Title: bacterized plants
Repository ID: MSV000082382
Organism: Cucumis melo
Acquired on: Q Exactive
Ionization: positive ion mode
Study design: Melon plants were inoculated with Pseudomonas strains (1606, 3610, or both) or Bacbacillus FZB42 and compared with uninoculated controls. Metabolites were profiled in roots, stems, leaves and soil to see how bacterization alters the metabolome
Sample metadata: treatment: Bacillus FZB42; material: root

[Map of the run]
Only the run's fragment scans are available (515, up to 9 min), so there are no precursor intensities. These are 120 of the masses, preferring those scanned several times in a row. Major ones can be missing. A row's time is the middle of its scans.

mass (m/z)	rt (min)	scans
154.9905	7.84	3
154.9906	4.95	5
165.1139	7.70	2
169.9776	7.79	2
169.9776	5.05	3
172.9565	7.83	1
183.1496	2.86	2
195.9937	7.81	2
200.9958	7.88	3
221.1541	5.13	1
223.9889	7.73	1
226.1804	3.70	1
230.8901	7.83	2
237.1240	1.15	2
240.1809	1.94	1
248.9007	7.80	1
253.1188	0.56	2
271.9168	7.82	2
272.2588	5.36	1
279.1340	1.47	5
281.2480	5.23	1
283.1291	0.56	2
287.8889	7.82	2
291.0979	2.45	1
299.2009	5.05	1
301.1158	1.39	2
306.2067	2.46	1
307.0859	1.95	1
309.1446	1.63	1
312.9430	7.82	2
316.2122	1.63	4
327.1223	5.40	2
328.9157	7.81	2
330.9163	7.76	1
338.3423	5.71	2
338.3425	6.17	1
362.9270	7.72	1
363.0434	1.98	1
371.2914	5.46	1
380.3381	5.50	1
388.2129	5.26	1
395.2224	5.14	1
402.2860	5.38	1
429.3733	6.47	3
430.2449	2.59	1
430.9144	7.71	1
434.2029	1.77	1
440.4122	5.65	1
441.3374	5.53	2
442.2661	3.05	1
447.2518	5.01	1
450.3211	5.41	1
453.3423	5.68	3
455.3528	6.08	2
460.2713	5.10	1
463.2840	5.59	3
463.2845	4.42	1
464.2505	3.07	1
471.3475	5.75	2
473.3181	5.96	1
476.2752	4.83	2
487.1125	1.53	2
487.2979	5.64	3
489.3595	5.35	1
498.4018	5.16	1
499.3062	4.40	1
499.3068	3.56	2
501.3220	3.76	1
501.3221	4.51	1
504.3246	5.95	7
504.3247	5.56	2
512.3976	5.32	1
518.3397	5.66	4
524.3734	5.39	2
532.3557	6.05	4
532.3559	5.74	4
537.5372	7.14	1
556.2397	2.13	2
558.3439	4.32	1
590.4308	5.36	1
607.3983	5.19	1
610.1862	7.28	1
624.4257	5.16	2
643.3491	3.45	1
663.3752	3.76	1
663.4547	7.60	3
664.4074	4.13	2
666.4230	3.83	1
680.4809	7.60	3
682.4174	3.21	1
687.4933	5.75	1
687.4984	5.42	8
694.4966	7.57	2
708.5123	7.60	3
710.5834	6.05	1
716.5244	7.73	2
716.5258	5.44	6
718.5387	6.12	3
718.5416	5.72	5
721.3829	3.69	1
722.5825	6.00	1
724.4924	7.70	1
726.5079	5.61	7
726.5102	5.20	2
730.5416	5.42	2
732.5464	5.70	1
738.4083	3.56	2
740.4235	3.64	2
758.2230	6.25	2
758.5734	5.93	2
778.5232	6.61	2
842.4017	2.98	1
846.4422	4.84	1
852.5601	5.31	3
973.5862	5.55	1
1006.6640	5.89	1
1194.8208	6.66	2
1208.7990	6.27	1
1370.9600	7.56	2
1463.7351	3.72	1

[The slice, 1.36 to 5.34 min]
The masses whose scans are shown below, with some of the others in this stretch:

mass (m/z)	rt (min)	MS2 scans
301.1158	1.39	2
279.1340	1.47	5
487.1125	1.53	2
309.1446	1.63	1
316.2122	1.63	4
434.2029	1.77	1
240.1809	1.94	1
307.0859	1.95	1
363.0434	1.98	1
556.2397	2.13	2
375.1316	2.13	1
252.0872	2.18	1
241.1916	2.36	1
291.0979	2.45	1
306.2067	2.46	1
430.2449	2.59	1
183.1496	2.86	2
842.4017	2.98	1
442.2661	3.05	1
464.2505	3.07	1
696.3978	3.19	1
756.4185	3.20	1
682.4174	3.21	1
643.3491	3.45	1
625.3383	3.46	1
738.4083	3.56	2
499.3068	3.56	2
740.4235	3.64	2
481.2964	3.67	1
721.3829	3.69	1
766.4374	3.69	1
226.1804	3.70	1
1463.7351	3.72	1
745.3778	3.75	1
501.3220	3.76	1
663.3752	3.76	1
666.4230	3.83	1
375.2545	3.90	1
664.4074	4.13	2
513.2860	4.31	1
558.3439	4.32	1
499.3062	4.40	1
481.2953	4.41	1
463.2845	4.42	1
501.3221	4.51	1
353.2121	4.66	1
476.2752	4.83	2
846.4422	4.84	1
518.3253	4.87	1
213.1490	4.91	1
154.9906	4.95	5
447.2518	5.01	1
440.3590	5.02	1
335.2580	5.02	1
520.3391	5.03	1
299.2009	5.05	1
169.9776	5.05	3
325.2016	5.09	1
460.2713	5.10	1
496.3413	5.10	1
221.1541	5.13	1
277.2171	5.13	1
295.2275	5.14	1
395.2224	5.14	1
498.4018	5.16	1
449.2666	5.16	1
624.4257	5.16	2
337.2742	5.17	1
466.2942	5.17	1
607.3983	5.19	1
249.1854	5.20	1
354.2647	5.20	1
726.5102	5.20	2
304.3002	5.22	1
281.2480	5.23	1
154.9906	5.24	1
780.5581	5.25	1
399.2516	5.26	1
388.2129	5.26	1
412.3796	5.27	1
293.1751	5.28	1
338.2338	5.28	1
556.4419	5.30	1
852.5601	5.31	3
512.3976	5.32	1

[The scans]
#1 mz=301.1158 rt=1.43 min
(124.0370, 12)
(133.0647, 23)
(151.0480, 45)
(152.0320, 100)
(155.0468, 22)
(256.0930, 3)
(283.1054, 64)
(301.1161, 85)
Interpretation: C14H18N2NaO4+; most likely C14H18N2O4 as [M+Na]+. No structure assigned.
Ranked candidates for C14H18N2O4 [M+Na]+:
  9% NC(=O)CCC(NCC=Cc1ccc(O)cc1)C(=O)O (in silico)
  4% NC(CCC(=O)NC1c2ccccc2CC1O)C(=O)O (in silico)
  87% something else
Assigned peaks:
  124.0370 C4H7NNaO2+
  133.0647 C9H9O+
  151.0480 C5H8N2NaO2+
  152.0320 C5H7NNaO3+
  155.0468 C9H8NaO+
  283.1054 C14H16N2NaO3+
  301.1161 C14H18N2NaO4+ precursor

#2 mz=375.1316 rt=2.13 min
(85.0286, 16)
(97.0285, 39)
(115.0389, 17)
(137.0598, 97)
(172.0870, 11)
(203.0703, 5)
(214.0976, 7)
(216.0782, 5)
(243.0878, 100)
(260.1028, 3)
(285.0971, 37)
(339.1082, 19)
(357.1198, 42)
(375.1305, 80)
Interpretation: C17H19N4O6+; most likely C17H18N4O6 as [M+H]+. No structure assigned.
Assigned peaks:
  85.0286 C4H5O2+
  97.0285 C5H5O2+
  115.0389 C5H7O3+
  137.0598 C8H9O2+
  172.0870 C10H10N3+
  203.0703 C12H11O3+
  214.0976 C12H12N3O+
  243.0878 C12H11N4O2+
  285.0971 C11H15N3O6+•
  339.1082 C17H15N4O4+
  357.1198 C17H17N4O5+
  375.1305 C17H19N4O6+ precursor

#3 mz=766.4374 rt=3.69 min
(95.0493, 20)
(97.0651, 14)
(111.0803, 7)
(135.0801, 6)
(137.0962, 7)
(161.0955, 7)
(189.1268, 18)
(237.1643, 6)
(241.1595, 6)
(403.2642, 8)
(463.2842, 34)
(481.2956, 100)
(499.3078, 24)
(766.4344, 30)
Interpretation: C40H64NO13+; most likely C40H60O13 as [M+NH4]+. No structure assigned. Likely class: Steroids and steroid derivatives.
Assigned peaks:
  95.0493 C6H7O+
  97.0651 C6H9O+
  111.0803 C7H11O+
  135.0801 C9H11O+
  137.0962 C9H13O+
  161.0955 C11H13O+
  189.1268 C13H17O+
  237.1643 C18H21+
  241.1595 C17H21O+
  403.2642 C28H35O2+
  481.2956 C30H41O5+
  499.3078 C30H43O6+
  766.4344 C40H64NO13+ precursor

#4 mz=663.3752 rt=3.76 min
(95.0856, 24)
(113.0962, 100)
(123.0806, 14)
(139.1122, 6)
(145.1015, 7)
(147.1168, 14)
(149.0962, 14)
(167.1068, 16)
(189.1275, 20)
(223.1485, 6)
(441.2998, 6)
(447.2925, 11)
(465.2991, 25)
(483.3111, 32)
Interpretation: Composition C36H55O11+; not identified further.
Assigned peaks:
  95.0856 C7H11+
  113.0962 C7H13O+
  123.0806 C8H11O+
  139.1122 C9H15O+
  145.1015 C11H13+
  147.1168 C11H15+
  149.0962 C10H13O+
  167.1068 C10H15O2+
  189.1275 C13H17O+
  223.1485 C17H19+
  441.2998 C28H41O4+
  465.2991 C30H41O4+
  483.3111 C30H43O5+

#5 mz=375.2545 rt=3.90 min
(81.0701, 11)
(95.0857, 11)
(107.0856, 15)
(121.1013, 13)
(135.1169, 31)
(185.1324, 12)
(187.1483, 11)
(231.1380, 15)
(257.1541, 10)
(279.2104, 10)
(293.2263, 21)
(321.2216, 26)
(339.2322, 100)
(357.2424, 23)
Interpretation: [M+H]+ of C23H34O4; a weak lead is Digitoxigenin, CC12CCC(O)CC1CCC1C2CCC2(C)C(C3=CC(=O)OC3)CCC12O or something close to it.
Ranked candidates for C23H34O4 [M+H]+:
  18% Digitoxigenin, CC12CCC(O)CC1CCC1C2CCC2(C)C(C3=CC(=O)OC3)CCC12O
  4% CC12CCC(O)CC1CCC1C2CCC2(C)C1CCC2(O)C1=CC(=O)OC1
  78% something else
Assigned peaks:
  81.0701 C6H9+
  95.0857 C7H11+
  107.0856 C8H11+
  121.1013 C9H13+
  135.1169 C10H15+
  185.1324 C14H17+
  187.1483 C14H19+
  231.1380 C15H19O2+
  257.1541 C17H21O2+
  279.2104 C21H27+
  293.2263 C22H29+
  321.2216 C23H29O+
  339.2322 C23H31O2+
  357.2424 C23H33O3+

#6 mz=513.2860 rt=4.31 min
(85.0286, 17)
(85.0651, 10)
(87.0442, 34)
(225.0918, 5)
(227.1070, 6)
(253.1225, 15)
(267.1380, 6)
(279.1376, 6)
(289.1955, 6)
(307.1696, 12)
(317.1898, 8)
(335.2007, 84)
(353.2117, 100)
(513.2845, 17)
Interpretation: Best ion formula, uncertain: C30H41O7+.
Assigned peaks:
  85.0286 C4H5O2+
  85.0651 C5H9O+
  87.0442 C4H7O2+
  225.0918 C15H13O2+
  227.1070 C15H15O2+
  253.1225 C17H17O2+
  267.1380 C18H19O2+
  279.1376 C19H19O2+
  289.1955 C22H25+
  307.1696 C21H23O2+
  317.1898 C23H25O+
  335.2007 C23H27O2+
  353.2117 C23H29O3+
  513.2845 C30H41O7+ precursor

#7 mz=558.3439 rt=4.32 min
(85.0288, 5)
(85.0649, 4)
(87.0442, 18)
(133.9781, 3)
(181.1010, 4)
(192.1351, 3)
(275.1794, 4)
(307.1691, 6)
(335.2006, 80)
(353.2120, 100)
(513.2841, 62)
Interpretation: Best ion formula, uncertain: C32H48NO7+.
Assigned peaks:
  85.0288 C4H5O2+
  87.0442 C4H7O2+
  181.1010 C14H13+
  307.1691 C21H23O2+
  335.2006 C23H27O2+
  353.2120 C23H29O3+
  513.2841 C30H41O7+

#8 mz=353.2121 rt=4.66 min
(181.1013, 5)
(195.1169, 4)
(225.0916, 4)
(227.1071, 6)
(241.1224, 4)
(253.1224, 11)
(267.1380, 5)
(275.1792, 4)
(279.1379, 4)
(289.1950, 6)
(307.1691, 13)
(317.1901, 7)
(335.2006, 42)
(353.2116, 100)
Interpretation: Composition C23H29O3+; not identified further.
Assigned peaks:
  181.1013 C14H13+
  195.1169 C15H15+
  225.0916 C15H13O2+
  227.1071 C15H15O2+
  241.1224 C16H17O2+
  253.1224 C17H17O2+
  267.1380 C18H19O2+
  275.1792 C21H23+
  279.1379 C19H19O2+
  289.1950 C22H25+
  307.1691 C21H23O2+
  317.1901 C23H25O+
  335.2006 C23H27O2+
  353.2116 C23H29O3+ precursor

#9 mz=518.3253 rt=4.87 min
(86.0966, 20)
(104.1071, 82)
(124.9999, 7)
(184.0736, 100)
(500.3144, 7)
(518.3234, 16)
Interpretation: Level 3: LPC 18:3 | C26H48NO7P | [M+H]+. The chain is known only by its carbons and double bonds.
Assigned peaks:
  86.0966 C5H12N+
  104.1071 C5H14NO+
  124.9999 C2H6O4P+
  184.0736 C5H15NO4P+
  500.3144 C26H47NO6P+
  518.3234 C26H49NO7P+ precursor

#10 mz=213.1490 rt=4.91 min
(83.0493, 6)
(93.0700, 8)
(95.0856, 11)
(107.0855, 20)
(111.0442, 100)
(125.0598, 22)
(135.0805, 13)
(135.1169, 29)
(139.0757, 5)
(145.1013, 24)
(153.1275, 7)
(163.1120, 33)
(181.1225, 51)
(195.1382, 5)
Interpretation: C12H21O3+; most likely C12H20O3 as [M+H]+. No structure assigned.
Ranked candidates for C12H20O3 [M+H]+:
  6% 3-hexylidene-4-methoxy-5-methyloxolan-2-one, CCCCCC=C1C(=O)OC(C)C1OC
  4% 3-hexan-2-yl-4-(methoxymethyl)-2H-furan-5-one, CCCCC(C)C1=C(COC)C(=O)OC1
  4% 5-methoxy-3,4-dimethyl-5-pentylfuran-2-one, CCCCCC1(OC)OC(=O)C(C)=C1C
  86% something else
Assigned peaks:
  83.0493 C5H7O+
  93.0700 C7H9+
  95.0856 C7H11+
  107.0855 C8H11+
  111.0442 C6H7O2+
  125.0598 C7H9O2+
  135.0805 C9H11O+
  135.1169 C10H15+
  139.0757 C8H11O2+
  145.1013 C11H13+
  153.1275 C10H17O+
  163.1120 C11H15O+
  181.1225 C11H17O2+
  195.1382 C12H19O2+

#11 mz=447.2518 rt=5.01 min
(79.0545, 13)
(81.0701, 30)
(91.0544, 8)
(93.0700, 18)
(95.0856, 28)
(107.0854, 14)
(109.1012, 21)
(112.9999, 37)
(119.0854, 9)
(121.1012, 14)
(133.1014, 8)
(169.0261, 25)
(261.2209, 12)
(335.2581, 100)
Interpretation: C22H40O7P+; most likely C22H39O7P as [M+H]+. No structure assigned.
Ranked candidates for C22H39O7P [M+H]+:
  11% CCC=CCC=CCC=CCCCCCCCC(=O)OCC(O)COP(=O)(O)OC (in silico)
  4% CCC=CCC=CCC=CCCCCCCCC(=O)OC(CO)COP(=O)(O)OC (in silico)
  85% something else
Assigned peaks:
  79.0545 C6H7+
  81.0701 C6H9+
  91.0544 C7H7+
  93.0700 C7H9+
  95.0856 C7H11+
  107.0854 C8H11+
  109.1012 C8H13+
  112.9999 CH6O4P+
  119.0854 C9H11+
  121.1012 C9H13+
  133.1014 C10H13+
  169.0261 C4H10O5P+
  261.2209 C18H29O+
  335.2581 C21H35O3+

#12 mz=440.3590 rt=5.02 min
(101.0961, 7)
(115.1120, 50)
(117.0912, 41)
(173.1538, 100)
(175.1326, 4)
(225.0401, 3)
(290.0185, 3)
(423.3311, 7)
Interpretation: C22H50NO7+; most likely C22H46O7 as [M+NH4]+. No structure assigned.
Ranked candidates for C22H46O7 [M+NH4]+:
  42% CCCCOCC(C)OCC(C)OCC(C)OCC(C)OCC(C)OCC(C)O
  18% CCCCOC(C)COC(C)COC(C)COC(C)COC(C)COC(C)CO
  9% CC(C)COC(C)COC(C)COC(C)COC(C)COC(C)COC(C)CO
  31% something else
Assigned peaks:
  101.0961 C6H13O+
  115.1120 C7H15O+
  117.0912 C6H13O2+
  173.1538 C10H21O2+
  423.3311 C22H47O7+

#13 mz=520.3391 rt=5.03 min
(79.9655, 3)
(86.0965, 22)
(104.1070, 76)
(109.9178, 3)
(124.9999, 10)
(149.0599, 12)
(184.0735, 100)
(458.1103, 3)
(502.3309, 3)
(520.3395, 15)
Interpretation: Fragments are those of a lysophosphatidylcholine. Mass fits LPC 18:2, C26H50NO7P, as [M+H]+.
Assigned peaks:
  86.0965 C5H12N+
  104.1070 C5H14NO+
  124.9999 C2H6O4P+
  149.0599 C9H9O2+
  184.0735 C5H15NO4P+
  520.3395 C26H51NO7P+ precursor

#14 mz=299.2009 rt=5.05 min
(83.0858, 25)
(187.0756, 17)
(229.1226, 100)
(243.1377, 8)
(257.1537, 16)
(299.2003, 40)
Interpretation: Composition C20H27O2+; not identified further.
Assigned peaks:
  83.0858 C6H11+
  187.0756 C12H11O2+
  229.1226 C15H17O2+
  243.1377 C16H19O2+
  257.1537 C17H21O2+
  299.2003 C20H27O2+ precursor

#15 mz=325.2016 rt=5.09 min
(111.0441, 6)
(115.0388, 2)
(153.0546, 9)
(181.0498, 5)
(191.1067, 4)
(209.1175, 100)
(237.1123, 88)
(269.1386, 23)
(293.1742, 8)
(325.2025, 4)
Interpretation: Best ion formula, uncertain: C18H29O5+.
Assigned peaks:
  111.0441 C6H7O2+
  153.0546 C8H9O3+
  181.0498 C9H9O4+
  191.1067 C12H15O2+
  209.1175 C12H17O3+
  237.1123 C13H17O4+
  269.1386 C14H21O5+
  293.1742 C17H25O4+
  325.2025 C18H29O5+ precursor

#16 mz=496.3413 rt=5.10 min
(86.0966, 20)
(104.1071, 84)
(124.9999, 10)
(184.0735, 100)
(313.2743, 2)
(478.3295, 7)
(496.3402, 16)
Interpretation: Level 3: LPC 16:0 | C24H50NO7P | [M+H]+. The spectrum gives chain length, not branching or attachment site.
Assigned peaks:
  86.0966 C5H12N+
  104.1071 C5H14NO+
  124.9999 C2H6O4P+
  184.0735 C5H15NO4P+
  478.3295 C24H49NO6P+
  496.3402 C24H51NO7P+ precursor

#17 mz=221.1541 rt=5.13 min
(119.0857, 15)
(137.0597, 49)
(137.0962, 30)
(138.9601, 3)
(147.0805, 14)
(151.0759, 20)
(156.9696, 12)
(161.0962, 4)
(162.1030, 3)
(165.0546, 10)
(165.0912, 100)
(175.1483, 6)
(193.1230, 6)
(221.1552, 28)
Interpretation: Composition C14H21O2+; not identified further.
Assigned peaks:
  119.0857 C9H11+
  137.0597 C8H9O2+
  137.0962 C9H13O+
  147.0805 C10H11O+
  151.0759 C9H11O2+
  165.0912 C10H13O2+
  175.1483 C13H19+
  193.1230 C12H17O2+
  221.1552 C14H21O2+ precursor

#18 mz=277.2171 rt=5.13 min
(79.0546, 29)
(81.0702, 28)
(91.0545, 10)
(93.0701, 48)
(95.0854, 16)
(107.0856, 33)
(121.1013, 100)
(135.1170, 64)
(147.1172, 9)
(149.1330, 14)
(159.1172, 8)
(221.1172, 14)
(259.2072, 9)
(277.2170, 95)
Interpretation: Composition C18H29O2+; not identified further.
Assigned peaks:
  79.0546 C6H7+
  81.0702 C6H9+
  91.0545 C7H7+
  93.0701 C7H9+
  95.0854 C7H11+
  107.0856 C8H11+
  121.1013 C9H13+
  135.1170 C10H15+
  147.1172 C11H15+
  149.1330 C11H17+
  159.1172 C12H15+
  259.2072 C18H27O+
  277.2170 C18H29O2+ precursor

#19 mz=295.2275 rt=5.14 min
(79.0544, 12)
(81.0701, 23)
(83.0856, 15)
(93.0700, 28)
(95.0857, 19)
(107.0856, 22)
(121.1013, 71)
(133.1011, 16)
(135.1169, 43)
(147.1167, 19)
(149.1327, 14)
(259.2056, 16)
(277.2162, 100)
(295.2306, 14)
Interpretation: Composition C18H31O3+; not identified further.
Assigned peaks:
  79.0544 C6H7+
  81.0701 C6H9+
  83.0856 C6H11+
  93.0700 C7H9+
  95.0857 C7H11+
  107.0856 C8H11+
  121.1013 C9H13+
  133.1011 C10H13+
  135.1169 C10H15+
  147.1167 C11H15+
  149.1327 C11H17+
  259.2056 C18H27O+
  277.2162 C18H29O2+
  295.2306 C18H31O3+ precursor

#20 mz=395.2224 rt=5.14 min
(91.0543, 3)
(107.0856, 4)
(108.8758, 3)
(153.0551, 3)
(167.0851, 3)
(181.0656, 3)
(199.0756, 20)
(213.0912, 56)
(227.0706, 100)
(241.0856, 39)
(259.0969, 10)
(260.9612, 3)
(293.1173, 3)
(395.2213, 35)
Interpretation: Composition C25H31O4+; not identified further.
Assigned peaks:
  199.0756 C13H11O2+
  213.0912 C14H13O2+
  227.0706 C14H11O3+
  241.0856 C15H13O3+
  259.0969 C15H15O4+
  395.2213 C25H31O4+ precursor

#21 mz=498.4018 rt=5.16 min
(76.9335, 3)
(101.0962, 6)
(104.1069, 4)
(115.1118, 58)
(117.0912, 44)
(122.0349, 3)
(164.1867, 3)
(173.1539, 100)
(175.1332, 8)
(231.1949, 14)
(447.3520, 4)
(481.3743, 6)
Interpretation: C25H56NO8+; most likely C25H52O8 as [M+NH4]+. No structure assigned. Likely class: Organooxygen compounds.
Assigned peaks:
  101.0962 C6H13O+
  115.1118 C7H15O+
  117.0912 C6H13O2+
  173.1539 C10H21O2+
  175.1332 C9H19O3+
  231.1949 C13H27O3+
  481.3743 C25H53O8+

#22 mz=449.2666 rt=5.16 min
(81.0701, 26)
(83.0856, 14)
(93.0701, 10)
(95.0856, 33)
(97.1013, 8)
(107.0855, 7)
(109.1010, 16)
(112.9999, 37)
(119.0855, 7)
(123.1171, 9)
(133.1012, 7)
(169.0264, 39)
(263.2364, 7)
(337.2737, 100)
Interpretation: C22H42O7P+; most likely C22H41O7P as [M+H]+. No structure assigned.
Ranked candidates for C22H41O7P [M+H]+:
  44% CCCCCC=CCC=CCCCCCCCC(=O)OCC(O)COP(=O)(O)OC
  5% CCCCCC=CCC=CCCCCCCCC(=O)OC(CO)COP(=O)(O)OC (in silico)
  51% something else
Assigned peaks:
  81.0701 C6H9+
  83.0856 C6H11+
  93.0701 C7H9+
  95.0856 C7H11+
  97.1013 C7H13+
  107.0855 C8H11+
  109.1010 C8H13+
  112.9999 CH6O4P+
  119.0855 C9H11+
  123.1171 C9H15+
  133.1012 C10H13+
  169.0264 C4H10O5P+
  263.2364 C18H31O+
  337.2737 C21H37O3+

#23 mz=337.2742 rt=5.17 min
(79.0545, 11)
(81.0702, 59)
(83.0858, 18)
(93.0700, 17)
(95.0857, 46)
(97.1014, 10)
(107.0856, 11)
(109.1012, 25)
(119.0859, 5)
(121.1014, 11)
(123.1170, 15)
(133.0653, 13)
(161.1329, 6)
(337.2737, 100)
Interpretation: Composition C21H37O3+; not identified further.
Assigned peaks:
  79.0545 C6H7+
  81.0702 C6H9+
  83.0858 C6H11+
  93.0700 C7H9+
  95.0857 C7H11+
  97.1014 C7H13+
  107.0856 C8H11+
  109.1012 C8H13+
  119.0859 C9H11+
  121.1014 C9H13+
  123.1170 C9H15+
  133.0653 C9H9O+
  161.1329 C12H17+
  337.2737 C21H37O3+ precursor

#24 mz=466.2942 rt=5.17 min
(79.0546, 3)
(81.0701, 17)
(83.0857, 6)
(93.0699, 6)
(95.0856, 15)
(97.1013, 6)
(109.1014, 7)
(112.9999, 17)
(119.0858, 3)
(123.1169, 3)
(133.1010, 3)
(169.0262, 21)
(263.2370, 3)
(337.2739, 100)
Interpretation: Appears at about the same time as scan 22, and the two masses fit one molecule, C22H41O7P, as [M+H]+ there and [M+NH4]+ here. [M+NH4]+ of C22H41O7P; a weak lead is CCCCCC=CCC=CCCCCCCCC(=O)OCC(O)COP(=O)(O)OC or something close to it. Likely class: Glycerophospholipids.
Assigned peaks:
  81.0701 C6H9+
  83.0857 C6H11+
  93.0699 C7H9+
  95.0856 C7H11+
  97.1013 C7H13+
  109.1014 C8H13+
  112.9999 CH6O4P+
  169.0262 C4H10O5P+
  337.2739 C21H37O3+

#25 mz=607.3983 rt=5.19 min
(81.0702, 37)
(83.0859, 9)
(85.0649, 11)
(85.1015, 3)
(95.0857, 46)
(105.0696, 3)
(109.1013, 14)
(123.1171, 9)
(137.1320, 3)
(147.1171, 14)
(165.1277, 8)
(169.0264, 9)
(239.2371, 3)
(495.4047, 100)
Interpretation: Best ion formula, uncertain: C36H56NaO6+. Another ion of the same compound would help confirm this.
Assigned peaks:
  81.0702 C6H9+
  83.0859 C6H11+
  85.0649 C5H9O+
  95.0857 C7H11+
  109.1013 C8H13+
  123.1171 C9H15+
  147.1171 C11H15+
  165.1277 C11H17O+
  169.0264 C9H6NaO2+

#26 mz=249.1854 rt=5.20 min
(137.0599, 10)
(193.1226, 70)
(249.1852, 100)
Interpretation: C16H25O2+; most likely C16H24O2 as [M+H]+. No structure assigned.
Ranked candidates for C16H24O2 [M+H]+:
  31% 3',5'-Bis(tert-butyl)-4'-hydroxyacetophenone, CC(=O)c1cc(C(C)(C)C)c(O)c(C(C)(C)C)c1
  69% something else
Assigned peaks:
  137.0599 C8H9O2+
  193.1226 C12H17O2+
  249.1852 C16H25O2+ precursor

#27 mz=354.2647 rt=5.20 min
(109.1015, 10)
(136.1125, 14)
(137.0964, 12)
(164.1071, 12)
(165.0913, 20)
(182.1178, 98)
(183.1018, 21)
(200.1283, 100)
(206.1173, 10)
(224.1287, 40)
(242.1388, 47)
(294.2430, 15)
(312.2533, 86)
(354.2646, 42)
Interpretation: Composition C20H36NO4+; not identified further.
Assigned peaks:
  109.1015 C8H13+
  136.1125 C9H14N+
  137.0964 C9H13O+
  164.1071 C10H14NO+
  165.0913 C10H13O2+
  182.1178 C10H16NO2+
  183.1018 C10H15O3+
  200.1283 C10H18NO3+
  224.1287 C12H18NO3+
  242.1388 C12H20NO4+
  294.2430 C18H32NO2+
  312.2533 C18H34NO3+
  354.2646 C20H36NO4+ precursor

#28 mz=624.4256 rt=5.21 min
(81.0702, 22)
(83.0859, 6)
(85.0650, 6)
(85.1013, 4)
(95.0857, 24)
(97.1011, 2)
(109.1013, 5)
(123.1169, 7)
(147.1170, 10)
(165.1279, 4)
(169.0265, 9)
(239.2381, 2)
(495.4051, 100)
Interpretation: Best ion formula, uncertain: C31H63NO9P+.
Assigned peaks:
  81.0702 C6H9+
  83.0859 C6H11+
  85.0650 C5H9O+
  85.1013 C6H13+
  95.0857 C7H11+
  109.1013 C8H13+
  123.1169 C9H15+
  147.1170 C11H15+
  165.1279 C11H17O+
  169.0265 C4H10O5P+
  495.4051 C30H55O5+

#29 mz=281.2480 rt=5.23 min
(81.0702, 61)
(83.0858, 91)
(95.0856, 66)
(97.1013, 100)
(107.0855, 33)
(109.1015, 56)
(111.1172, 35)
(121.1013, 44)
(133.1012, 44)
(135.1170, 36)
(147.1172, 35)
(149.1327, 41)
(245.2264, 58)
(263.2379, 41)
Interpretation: Composition C18H33O2+; not identified further. Likely class: Fatty Acyls.
Assigned peaks:
  81.0702 C6H9+
  83.0858 C6H11+
  95.0856 C7H11+
  97.1013 C7H13+
  107.0855 C8H11+
  109.1015 C8H13+
  111.1172 C8H15+
  121.1013 C9H13+
  133.1012 C10H13+
  135.1170 C10H15+
  147.1172 C11H15+
  149.1327 C11H17+
  245.2264 C18H29+
  263.2379 C18H31O+

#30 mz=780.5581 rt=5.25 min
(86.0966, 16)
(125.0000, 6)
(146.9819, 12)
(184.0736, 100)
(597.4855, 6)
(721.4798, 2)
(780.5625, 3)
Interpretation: C44H79NO8P+; most likely C44H78NO8P as [M+H]+. No structure assigned.
Assigned peaks:
  86.0966 C5H12N+
  125.0000 C2H6O4P+
  184.0736 C5H15NO4P+
  780.5625 C44H79NO8P+ precursor

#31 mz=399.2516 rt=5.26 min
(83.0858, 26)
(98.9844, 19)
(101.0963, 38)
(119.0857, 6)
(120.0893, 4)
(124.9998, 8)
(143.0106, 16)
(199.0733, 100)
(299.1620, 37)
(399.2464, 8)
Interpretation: [M+H]+, C18H39O7P, CCCCOCCOP(=O)(OCCOCCCC)OCCOCCCC, Tri(butoxyethyl)phosphate [level 2].
Assigned peaks:
  83.0858 C6H11+
  98.9844 H4O4P+
  101.0963 C6H13O+
  124.9998 C2H6O4P+
  143.0106 C2H8O5P+
  199.0733 C6H16O5P+
  299.1620 C12H28O6P+

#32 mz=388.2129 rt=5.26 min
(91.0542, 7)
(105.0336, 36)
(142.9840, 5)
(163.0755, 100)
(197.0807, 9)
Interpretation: Composition C22H30NO5+; not identified further.
Assigned peaks:
  91.0542 C7H7+
  105.0336 C7H5O+
  163.0755 C10H11O2+
  197.0807 C10H13O4+

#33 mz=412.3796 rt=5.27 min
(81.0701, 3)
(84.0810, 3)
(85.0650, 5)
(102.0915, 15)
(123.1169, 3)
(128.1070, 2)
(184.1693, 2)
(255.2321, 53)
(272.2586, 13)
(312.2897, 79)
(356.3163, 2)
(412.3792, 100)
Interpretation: C25H50NO3+; most likely C25H49NO3 as [M+H]+. No structure assigned.
Ranked candidates for C25H49NO3 [M+H]+:
  18% CCCCCCCCCCCCCC(=O)OCCN1C(C)(C)CC(O)CC1(C)C (in silico)
  82% something else
Assigned peaks:
  85.0650 C5H9O+
  102.0915 C5H12NO+
  123.1169 C9H15+
  255.2321 C16H31O2+
  272.2586 C16H34NO2+
  312.2897 C19H38NO2+
  412.3792 C25H50NO3+ precursor

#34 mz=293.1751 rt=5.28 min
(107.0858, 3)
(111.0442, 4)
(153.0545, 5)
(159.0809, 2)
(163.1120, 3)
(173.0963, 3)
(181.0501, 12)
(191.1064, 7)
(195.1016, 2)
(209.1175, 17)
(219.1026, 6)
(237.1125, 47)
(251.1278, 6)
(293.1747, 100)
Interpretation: Composition C17H25O4+; not identified further.
Assigned peaks:
  107.0858 C8H11+
  111.0442 C6H7O2+
  153.0545 C8H9O3+
  159.0809 C11H11O+
  163.1120 C11H15O+
  173.0963 C12H13O+
  181.0501 C9H9O4+
  191.1064 C12H15O2+
  195.1016 C11H15O3+
  209.1175 C12H17O3+
  219.1026 C13H15O3+
  237.1125 C13H17O4+
  251.1278 C14H19O4+
  293.1747 C17H25O4+ precursor

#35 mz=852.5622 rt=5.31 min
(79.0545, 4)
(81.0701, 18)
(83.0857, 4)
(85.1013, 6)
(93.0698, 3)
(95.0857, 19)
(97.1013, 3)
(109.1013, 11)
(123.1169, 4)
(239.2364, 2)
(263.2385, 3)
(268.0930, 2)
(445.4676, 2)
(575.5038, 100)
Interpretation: PI 34:2, C43H79O13P, [M+NH4]+; phosphatidylinositol by its class-specific fragments.
Assigned peaks:
  81.0701 C6H9+
  85.1013 C6H13+
  95.0857 C7H11+
  109.1013 C8H13+
  575.5038 C37H67O4+

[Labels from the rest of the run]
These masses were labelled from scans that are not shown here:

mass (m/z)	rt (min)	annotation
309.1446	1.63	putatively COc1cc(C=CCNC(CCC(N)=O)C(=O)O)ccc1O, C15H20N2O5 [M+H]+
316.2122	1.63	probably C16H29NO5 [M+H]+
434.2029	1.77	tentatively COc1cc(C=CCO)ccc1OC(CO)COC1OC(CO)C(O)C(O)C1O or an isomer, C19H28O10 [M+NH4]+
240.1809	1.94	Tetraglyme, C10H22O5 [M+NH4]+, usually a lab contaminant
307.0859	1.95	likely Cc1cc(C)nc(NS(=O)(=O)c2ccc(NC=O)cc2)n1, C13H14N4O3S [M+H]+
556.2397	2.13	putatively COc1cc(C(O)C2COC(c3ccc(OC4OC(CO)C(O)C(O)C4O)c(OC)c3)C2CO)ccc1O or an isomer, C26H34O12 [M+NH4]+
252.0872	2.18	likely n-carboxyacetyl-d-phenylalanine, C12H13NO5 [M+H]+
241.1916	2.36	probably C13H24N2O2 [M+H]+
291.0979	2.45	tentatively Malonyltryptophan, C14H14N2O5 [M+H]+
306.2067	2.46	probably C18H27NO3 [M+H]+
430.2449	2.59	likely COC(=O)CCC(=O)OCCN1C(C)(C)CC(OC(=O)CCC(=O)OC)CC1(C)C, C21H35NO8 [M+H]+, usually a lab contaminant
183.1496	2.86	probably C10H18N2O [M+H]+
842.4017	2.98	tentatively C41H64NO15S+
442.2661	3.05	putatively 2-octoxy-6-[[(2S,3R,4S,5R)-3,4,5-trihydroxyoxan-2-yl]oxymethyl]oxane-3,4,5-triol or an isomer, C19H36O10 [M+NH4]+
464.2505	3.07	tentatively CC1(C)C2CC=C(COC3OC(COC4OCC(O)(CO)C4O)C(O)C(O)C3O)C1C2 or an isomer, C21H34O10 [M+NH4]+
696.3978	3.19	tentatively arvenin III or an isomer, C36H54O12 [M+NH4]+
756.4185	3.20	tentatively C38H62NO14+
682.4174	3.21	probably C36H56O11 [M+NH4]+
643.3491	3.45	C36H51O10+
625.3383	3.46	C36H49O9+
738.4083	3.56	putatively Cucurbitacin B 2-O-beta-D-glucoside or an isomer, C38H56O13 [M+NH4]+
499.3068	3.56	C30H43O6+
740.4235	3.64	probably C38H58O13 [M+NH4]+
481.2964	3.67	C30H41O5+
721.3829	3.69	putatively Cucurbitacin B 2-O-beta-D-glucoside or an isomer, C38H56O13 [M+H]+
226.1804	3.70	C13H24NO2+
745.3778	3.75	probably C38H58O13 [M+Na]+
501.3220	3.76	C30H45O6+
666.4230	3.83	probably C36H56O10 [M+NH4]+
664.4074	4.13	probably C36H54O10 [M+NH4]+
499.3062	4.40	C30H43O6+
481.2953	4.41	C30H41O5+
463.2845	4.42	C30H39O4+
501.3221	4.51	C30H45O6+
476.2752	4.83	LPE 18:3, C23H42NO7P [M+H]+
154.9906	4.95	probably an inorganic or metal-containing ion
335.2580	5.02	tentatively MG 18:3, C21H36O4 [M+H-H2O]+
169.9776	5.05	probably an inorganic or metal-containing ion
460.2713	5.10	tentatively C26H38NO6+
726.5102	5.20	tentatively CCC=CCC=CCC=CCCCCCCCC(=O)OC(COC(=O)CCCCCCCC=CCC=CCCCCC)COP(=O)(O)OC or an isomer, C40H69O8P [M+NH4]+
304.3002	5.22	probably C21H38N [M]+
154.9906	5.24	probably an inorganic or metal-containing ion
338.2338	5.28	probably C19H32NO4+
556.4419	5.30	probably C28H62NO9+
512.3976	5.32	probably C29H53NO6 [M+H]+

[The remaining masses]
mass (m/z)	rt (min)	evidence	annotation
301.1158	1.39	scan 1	probably C14H18N2O4 [M+Na]+
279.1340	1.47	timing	probably [M+H]+ of the molecule that gives 301.1158 (C14H18N2O4)
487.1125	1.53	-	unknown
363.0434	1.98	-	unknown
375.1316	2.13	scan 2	probably C17H18N4O6 [M+H]+
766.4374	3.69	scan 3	probably C40H60O13 [M+NH4]+
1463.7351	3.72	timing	probably [2M+Na]+ of the molecule that gives 721.3829 (putatively Cucurbitacin B 2-O-beta-D-glucoside or an isomer)
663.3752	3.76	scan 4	C36H55O11+
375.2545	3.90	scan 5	tentatively Digitoxigenin or an isomer, C23H34O4 [M+H]+
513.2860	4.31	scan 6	tentatively C30H41O7+
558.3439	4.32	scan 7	tentatively C32H48NO7+
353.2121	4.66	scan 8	C23H29O3+
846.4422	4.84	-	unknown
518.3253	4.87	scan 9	LPC 18:3, C26H48NO7P [M+H]+
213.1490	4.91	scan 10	probably C12H20O3 [M+H]+
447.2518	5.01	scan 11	probably C22H39O7P [M+H]+
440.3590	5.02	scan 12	probably C22H46O7 [M+NH4]+
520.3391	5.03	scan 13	LPC 18:2, C26H50NO7P [M+H]+
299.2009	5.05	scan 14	C20H27O2+
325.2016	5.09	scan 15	tentatively C18H29O5+
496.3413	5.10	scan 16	LPC 16:0, C24H50NO7P [M+H]+
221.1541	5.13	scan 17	C14H21O2+
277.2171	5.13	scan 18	C18H29O2+
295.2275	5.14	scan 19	C18H31O3+
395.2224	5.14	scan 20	C25H31O4+
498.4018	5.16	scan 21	probably C25H52O8 [M+NH4]+
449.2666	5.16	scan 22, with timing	probably [M+H]+ of the molecule that gives 466.2942 (tentatively CCCCCC=CCC=CCCCCCCCC(=O)OCC(O)COP(=O)(O)OC or an isomer)
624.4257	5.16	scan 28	tentatively C31H63NO9P+
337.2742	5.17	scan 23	C21H37O3+
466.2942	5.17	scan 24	tentatively CCCCCC=CCC=CCCCCCCCC(=O)OCC(O)COP(=O)(O)OC or an isomer, C22H41O7P [M+NH4]+
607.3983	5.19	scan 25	tentatively C36H56NaO6+
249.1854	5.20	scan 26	probably C16H24O2 [M+H]+
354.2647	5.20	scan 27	C20H36NO4+
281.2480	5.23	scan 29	C18H33O2+
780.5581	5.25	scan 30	probably C44H78NO8P [M+H]+
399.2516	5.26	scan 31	putatively Tri(butoxyethyl)phosphate, C18H39O7P [M+H]+, usually a lab contaminant
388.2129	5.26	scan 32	C22H30NO5+
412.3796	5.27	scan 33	probably C25H49NO3 [M+H]+
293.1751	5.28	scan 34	C17H25O4+
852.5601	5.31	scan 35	PI 34:2, C43H79O13P [M+NH4]+

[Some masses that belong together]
- At 1.39 min, 2 masses probably come from one molecule, C14H18N2O4: 301.1158 [M+Na]+ and 279.1340 [M+H]+.
- At 3.69 min, 2 masses probably come from one molecule, putatively Cucurbitacin B 2-O-beta-D-glucoside or an isomer (C38H56O13): 721.3829 [M+H]+ and 1463.7351 [2M+Na]+.
- At 5.17 min, 2 masses probably come from one molecule, tentatively CCCCCC=CCC=CCCCCCCCC(=O)OCC(O)COP(=O)(O)OC or an isomer (C22H41O7P): 466.2942 [M+NH4]+ and 449.2666 [M+H]+.